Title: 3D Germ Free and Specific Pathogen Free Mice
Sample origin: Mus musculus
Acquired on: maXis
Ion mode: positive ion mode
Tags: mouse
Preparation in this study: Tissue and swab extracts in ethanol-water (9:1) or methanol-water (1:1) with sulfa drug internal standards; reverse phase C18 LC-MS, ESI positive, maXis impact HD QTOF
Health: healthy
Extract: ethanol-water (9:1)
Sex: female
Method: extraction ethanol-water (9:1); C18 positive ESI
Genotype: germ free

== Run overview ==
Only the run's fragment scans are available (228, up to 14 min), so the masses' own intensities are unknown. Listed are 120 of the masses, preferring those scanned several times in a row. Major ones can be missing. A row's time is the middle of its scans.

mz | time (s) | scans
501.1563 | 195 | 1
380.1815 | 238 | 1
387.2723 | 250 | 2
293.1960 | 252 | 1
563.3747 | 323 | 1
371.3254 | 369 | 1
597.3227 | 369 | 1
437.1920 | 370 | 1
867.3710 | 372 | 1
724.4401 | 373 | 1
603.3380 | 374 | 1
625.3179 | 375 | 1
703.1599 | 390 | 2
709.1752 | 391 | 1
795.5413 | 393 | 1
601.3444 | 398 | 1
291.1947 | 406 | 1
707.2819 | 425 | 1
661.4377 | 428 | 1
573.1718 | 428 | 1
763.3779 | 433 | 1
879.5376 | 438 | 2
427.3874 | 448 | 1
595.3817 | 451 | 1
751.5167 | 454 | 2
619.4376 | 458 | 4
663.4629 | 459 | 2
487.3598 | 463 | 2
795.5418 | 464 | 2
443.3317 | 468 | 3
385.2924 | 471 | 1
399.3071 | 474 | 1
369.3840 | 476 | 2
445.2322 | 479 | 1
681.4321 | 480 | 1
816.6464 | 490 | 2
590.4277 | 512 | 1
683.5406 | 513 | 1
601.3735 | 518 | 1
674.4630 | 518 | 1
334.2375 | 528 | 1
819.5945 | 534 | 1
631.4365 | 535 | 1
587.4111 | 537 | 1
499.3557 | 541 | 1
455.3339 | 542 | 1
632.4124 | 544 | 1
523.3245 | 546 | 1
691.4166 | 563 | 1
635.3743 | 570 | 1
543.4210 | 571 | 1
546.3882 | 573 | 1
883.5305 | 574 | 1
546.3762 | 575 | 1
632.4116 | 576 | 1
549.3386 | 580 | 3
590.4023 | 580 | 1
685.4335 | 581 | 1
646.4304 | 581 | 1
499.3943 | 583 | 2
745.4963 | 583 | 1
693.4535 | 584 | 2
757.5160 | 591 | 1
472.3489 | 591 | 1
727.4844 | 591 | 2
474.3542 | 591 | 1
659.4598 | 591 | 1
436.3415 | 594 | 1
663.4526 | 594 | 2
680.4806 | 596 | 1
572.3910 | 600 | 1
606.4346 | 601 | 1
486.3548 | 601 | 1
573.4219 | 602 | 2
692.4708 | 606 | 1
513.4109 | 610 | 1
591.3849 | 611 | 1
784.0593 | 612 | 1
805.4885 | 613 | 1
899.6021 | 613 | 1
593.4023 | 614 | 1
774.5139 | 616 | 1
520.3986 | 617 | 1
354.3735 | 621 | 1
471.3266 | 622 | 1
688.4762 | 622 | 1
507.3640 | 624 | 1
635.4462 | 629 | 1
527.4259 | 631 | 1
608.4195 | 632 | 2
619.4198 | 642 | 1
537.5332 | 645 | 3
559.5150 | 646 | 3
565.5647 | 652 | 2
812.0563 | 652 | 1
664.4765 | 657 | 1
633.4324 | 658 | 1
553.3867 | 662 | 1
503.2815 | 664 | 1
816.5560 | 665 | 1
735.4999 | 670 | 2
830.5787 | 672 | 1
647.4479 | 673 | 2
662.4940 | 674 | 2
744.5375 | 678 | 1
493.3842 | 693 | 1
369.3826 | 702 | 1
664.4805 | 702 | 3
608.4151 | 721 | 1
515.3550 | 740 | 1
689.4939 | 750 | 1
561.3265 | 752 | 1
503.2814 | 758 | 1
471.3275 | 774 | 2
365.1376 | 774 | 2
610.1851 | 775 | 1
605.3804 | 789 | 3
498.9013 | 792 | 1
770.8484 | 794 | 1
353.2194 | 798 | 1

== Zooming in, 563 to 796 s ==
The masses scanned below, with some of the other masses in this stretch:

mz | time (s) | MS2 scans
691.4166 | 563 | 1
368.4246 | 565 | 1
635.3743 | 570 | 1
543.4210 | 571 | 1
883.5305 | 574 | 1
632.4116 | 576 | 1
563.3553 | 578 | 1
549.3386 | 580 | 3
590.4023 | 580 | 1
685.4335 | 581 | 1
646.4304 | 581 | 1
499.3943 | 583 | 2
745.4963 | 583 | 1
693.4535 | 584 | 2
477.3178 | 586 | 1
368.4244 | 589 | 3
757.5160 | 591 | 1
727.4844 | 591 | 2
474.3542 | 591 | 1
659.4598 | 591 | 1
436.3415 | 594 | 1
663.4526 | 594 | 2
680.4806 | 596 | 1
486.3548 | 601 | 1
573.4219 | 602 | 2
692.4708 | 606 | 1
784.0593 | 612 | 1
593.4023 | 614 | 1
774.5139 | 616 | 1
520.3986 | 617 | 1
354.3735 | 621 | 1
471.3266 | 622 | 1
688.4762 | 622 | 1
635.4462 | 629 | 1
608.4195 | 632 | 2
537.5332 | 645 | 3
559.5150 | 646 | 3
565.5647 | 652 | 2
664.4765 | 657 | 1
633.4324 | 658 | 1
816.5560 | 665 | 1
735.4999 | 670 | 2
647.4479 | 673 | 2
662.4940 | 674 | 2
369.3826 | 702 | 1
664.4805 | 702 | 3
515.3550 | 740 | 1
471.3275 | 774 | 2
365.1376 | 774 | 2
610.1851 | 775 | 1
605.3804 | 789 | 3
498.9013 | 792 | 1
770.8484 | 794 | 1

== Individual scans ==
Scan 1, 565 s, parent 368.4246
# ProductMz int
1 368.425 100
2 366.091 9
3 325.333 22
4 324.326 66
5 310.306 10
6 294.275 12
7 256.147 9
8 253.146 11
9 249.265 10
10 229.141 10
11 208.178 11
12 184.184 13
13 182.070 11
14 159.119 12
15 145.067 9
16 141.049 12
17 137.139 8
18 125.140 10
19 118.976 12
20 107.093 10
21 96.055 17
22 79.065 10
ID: Best ion formula, uncertain: C25H54N+. A better scan would help confirm this. Some main peaks are unassigned, so the spectrum may be mixed.

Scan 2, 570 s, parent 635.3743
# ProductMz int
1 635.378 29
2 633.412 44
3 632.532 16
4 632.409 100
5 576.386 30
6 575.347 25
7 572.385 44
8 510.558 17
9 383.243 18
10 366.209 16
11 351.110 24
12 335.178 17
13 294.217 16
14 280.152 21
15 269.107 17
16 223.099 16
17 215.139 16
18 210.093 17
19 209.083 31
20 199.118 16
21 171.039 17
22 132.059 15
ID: Fragments with one fitting formula: 171.039 C6H7N2O4+. No confident formula. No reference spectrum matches.

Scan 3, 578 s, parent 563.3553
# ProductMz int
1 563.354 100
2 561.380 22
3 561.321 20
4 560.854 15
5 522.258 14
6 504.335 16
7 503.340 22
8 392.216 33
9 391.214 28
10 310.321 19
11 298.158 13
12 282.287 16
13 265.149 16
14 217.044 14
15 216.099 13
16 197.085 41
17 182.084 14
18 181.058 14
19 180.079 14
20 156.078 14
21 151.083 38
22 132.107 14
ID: Best ion formula, uncertain: C30H52NaO8+. A better scan would help confirm this.

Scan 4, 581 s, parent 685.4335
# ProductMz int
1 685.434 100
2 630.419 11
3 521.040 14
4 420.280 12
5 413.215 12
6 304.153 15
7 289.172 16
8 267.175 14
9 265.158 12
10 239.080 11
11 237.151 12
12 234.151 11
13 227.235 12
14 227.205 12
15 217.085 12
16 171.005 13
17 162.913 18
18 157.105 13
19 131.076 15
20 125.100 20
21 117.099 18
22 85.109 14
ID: Ion formula C42H63NaO4P+; adduct and structure open. This ion alone may not settle the call.

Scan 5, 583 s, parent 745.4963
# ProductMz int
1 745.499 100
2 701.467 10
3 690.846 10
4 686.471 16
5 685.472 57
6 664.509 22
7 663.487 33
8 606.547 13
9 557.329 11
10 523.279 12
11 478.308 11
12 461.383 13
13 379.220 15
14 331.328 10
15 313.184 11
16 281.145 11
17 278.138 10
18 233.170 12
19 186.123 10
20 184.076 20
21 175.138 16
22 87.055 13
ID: Fragments with one fitting formula: 87.055 C3H7N2O+. No confident formula. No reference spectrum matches.

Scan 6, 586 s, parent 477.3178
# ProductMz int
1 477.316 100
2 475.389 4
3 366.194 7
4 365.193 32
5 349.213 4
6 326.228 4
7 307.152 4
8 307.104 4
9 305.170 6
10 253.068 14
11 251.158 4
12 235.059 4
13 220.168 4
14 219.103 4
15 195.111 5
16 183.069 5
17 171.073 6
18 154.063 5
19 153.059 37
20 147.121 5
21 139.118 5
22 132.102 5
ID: Fragments with one fitting formula: 132.102 C6H14NO2+. No confident formula. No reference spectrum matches.

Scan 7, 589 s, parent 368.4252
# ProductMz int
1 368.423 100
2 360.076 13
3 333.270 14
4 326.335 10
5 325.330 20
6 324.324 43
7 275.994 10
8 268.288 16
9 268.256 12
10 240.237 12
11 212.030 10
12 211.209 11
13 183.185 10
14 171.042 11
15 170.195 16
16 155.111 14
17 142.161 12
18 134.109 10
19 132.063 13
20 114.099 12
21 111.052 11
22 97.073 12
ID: Best ion formula, uncertain: C25H54N+. Some main peaks are unassigned, so the spectrum may be mixed.

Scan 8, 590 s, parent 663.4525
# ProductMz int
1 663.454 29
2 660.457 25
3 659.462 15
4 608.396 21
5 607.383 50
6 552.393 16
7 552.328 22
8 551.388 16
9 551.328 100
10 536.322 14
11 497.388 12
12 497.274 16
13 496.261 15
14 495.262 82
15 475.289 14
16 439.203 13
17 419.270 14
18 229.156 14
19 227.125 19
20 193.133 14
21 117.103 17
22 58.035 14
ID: [M+H]+ of C42H63O4P; a weak lead is Tris(2,4-di-tert-butylphenyl)phosphate, CC(C)(C)c1ccc(OP(=O)(Oc2ccc(C(C)(C)C)cc2C(C)(C)C)Oc2ccc(C(C)(C)C)cc2C(C)(C)C)c(C(C)(C)C)c1 or something close to it.

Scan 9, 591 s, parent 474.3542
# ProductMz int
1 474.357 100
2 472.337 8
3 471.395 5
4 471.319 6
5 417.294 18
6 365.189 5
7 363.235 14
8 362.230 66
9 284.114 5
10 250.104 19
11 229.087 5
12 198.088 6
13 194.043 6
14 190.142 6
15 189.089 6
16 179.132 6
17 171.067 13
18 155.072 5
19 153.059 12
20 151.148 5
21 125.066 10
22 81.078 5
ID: Best ion formula, uncertain: C29H48NO4+. A better scan would help confirm this.

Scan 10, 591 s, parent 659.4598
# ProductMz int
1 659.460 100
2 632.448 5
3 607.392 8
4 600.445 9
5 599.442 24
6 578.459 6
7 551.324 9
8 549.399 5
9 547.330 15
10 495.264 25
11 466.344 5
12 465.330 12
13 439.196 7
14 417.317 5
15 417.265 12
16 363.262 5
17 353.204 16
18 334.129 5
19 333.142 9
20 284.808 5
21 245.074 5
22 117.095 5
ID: Losses from the precursor: HCN to 632.448, C2H4O2 to 599.442. No confident formula. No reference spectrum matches.

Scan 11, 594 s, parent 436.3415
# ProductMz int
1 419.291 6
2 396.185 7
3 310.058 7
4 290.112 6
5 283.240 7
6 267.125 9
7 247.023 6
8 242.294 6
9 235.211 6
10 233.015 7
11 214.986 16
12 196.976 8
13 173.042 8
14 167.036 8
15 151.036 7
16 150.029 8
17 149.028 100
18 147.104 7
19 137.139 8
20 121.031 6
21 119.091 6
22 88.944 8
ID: Best ion formula, uncertain: C26H46NO4+. Some main peaks are unassigned, so the spectrum may be mixed.

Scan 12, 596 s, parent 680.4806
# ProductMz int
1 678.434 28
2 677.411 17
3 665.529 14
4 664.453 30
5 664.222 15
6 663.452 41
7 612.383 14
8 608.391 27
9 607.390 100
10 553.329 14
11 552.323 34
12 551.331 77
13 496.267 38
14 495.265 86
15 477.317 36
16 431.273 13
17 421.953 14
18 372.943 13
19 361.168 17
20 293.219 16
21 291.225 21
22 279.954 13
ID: Appears at about the same time as scan 8, and together they fit one molecule, C42H63O4P, as [M+H]+ there and [M+NH4]+ here. So this ion is probably C42H67NO4P+.
Fragment ions:
- 495.265 = C30H40O4P+ loss of C12H27N
- 551.331 = C34H48O4P+ loss of C8H19N
- 552.323 = C33H47NO4P+ loss of C9H20
- 607.390 = C38H56O4P+ loss of C4H11N
- 663.452 = C42H64O4P+ loss of NH3

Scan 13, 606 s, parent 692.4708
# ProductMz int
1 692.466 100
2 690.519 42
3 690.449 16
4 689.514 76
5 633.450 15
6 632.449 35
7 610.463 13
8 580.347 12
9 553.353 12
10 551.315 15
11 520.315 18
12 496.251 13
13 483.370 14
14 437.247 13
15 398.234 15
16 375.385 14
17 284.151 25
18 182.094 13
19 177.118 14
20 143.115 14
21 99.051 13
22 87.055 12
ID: Losses from the precursor: C2H4O2 to 632.449. Fragments with one fitting formula: 87.055 C3H7N2O+. No confident formula. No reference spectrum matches.

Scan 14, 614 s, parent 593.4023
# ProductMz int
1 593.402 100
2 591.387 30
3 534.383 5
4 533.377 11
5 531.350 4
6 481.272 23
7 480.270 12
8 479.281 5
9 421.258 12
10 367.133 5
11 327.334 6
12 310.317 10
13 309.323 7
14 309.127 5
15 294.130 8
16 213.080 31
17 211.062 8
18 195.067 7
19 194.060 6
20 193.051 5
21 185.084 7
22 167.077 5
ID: Best ion formula, uncertain: C32H58NaO8+. A better scan would help confirm this.

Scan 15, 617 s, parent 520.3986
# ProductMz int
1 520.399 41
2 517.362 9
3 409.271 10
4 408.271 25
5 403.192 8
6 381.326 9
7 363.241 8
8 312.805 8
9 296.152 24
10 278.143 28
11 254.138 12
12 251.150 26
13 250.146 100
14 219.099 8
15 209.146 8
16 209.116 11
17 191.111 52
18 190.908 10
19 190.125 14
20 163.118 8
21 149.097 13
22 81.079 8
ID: Best ion formula, uncertain: C31H54NO5+. A better scan would help confirm this.

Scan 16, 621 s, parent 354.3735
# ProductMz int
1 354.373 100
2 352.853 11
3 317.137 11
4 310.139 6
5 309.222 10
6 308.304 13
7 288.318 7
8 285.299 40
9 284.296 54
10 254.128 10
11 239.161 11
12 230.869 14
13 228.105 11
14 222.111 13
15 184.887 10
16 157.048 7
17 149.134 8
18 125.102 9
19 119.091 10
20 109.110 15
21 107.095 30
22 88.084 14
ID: Best ion formula, uncertain: C23H48NO+. A better scan would help confirm this. Some main peaks are unassigned, so the spectrum may be mixed.

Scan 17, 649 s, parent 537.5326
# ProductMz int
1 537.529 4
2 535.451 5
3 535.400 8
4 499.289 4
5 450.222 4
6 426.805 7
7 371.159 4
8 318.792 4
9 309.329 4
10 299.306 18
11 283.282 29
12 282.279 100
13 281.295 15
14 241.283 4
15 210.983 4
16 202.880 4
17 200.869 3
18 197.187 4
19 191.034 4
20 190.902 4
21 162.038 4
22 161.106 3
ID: C34H69N2O2+; most likely C34H68N2O2 as [M+H]+. No structure assigned. A better scan would help confirm this.
Fragment ions:
- 281.295 = C18H37N2+
- 282.279 = C18H36NO+
- 299.306 = C18H39N2O+
Chance of each structure for C34H68N2O2 [M+H]+:
- N-[2-(hexadecanoylamino)ethyl]hexadecanamide, CCCCCCCCCCCCCCCC(=O)NCCNC(=O)CCCCCCCCCCCCCCC, p=0.26
- 2-hexyl-N-[2-(2-hexyldecanoylamino)ethyl]decanamide, CCCCCCCCC(CCCCCC)C(=O)NCCNC(=O)C(CCCCCC)CCCCCCCC, p=0.04
- none of these, p=0.70

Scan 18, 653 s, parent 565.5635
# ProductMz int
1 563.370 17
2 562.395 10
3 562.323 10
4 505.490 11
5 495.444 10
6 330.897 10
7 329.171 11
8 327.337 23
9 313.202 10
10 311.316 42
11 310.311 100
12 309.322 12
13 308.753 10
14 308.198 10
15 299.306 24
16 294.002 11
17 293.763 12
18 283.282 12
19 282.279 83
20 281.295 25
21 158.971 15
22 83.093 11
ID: [M+H]+ of C36H72N2O2; a weak lead is N-[2-(hexadecanoylamino)ethyl]octadecanamide, CCCCCCCCCCCCCCCCCC(=O)NCCNC(=O)CCCCCCCCCCCCCCC or something close to it. A better scan would help confirm this.
Fragment ions:
- 281.295 = C18H37N2+
- 282.279 = C18H36NO+
- 299.306 = C18H39N2O+
- 310.311 = C20H40NO+
- 327.337 = C20H43N2O+

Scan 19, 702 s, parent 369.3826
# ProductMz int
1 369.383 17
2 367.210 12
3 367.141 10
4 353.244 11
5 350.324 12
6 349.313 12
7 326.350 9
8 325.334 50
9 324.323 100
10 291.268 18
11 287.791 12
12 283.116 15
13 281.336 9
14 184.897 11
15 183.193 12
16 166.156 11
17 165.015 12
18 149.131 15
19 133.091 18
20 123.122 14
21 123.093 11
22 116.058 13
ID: Best ion formula, uncertain: C23H49N2O+.

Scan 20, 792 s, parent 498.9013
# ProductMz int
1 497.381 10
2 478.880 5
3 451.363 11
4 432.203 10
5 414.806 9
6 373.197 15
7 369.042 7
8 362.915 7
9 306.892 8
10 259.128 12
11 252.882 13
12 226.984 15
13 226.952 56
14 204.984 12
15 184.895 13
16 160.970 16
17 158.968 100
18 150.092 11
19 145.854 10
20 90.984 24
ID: Reads as salt cluster ion.

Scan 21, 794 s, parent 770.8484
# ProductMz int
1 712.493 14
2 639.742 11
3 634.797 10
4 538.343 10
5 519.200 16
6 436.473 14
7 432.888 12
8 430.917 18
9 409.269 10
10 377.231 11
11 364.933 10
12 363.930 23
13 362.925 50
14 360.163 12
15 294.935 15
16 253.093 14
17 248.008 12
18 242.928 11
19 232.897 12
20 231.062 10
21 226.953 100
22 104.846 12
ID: Reads as salt cluster ion. A better scan would help confirm this.

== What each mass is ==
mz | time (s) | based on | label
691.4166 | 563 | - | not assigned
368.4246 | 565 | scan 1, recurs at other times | tentatively C25H54N+ (the spectrum may be mixed) (perhaps background, or a peak's tail)
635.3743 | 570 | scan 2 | not assigned
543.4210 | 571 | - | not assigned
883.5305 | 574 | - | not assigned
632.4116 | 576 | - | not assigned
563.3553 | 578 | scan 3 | tentatively C30H52NaO8+
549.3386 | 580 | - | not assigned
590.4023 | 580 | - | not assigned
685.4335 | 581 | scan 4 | probably C42H63NaO4P+
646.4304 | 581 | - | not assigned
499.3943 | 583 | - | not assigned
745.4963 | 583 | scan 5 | not assigned
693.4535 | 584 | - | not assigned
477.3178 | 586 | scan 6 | not assigned
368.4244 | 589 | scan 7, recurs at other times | tentatively C25H54N+ (the spectrum may be mixed) (perhaps background, or a peak's tail)
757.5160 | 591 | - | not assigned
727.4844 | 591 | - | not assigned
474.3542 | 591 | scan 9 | tentatively C29H48NO4+
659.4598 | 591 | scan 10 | not assigned
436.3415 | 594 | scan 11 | tentatively C26H46NO4+ (the spectrum may be mixed)
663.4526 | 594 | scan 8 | tentatively Tris(2,4-di-tert-butylphenyl)phosphate or an isomer, C42H63O4P [M+H]+, usually a lab contaminant
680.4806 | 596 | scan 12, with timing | probably [M+NH4]+ of the molecule that gives 663.4526 (tentatively Tris(2,4-di-tert-butylphenyl)phosphate or an isomer), usually a lab contaminant
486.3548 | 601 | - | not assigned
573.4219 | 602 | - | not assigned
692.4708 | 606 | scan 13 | not assigned
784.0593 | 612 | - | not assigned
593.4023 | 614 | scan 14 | tentatively C32H58NaO8+
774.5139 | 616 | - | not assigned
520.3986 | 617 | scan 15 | tentatively C31H54NO5+
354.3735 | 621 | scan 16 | tentatively C23H48NO+ (the spectrum may be mixed)
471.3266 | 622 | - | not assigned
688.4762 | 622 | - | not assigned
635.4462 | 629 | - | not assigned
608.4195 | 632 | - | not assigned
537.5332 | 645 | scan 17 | probably C34H68N2O2 [M+H]+
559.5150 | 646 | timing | probably [M+Na]+ of the molecule that gives 537.5332 (C34H68N2O2)
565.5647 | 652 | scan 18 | tentatively N-[2-(hexadecanoylamino)ethyl]octadecanamide or an isomer, C36H72N2O2 [M+H]+, usually a lab contaminant
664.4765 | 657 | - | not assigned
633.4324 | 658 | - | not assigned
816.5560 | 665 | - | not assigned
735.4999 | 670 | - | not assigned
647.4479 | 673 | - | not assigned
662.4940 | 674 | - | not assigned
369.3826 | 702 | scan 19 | tentatively C23H49N2O+
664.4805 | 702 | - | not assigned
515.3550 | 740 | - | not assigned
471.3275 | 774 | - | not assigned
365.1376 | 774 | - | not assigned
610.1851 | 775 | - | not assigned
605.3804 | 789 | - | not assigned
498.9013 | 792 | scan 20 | probably a salt cluster ion
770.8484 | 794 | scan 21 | probably a salt cluster ion

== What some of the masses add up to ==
- At 594 s, 2 masses probably come from one molecule, tentatively Tris(2,4-di-tert-butylphenyl)phosphate or an isomer (C42H63O4P), usually a lab contaminant: 663.4526 [M+H]+ and 680.4806 [M+NH4]+.
- At 645 s, 2 masses probably come from one molecule, C34H68N2O2: 537.5332 [M+H]+ and 559.5150 [M+Na]+.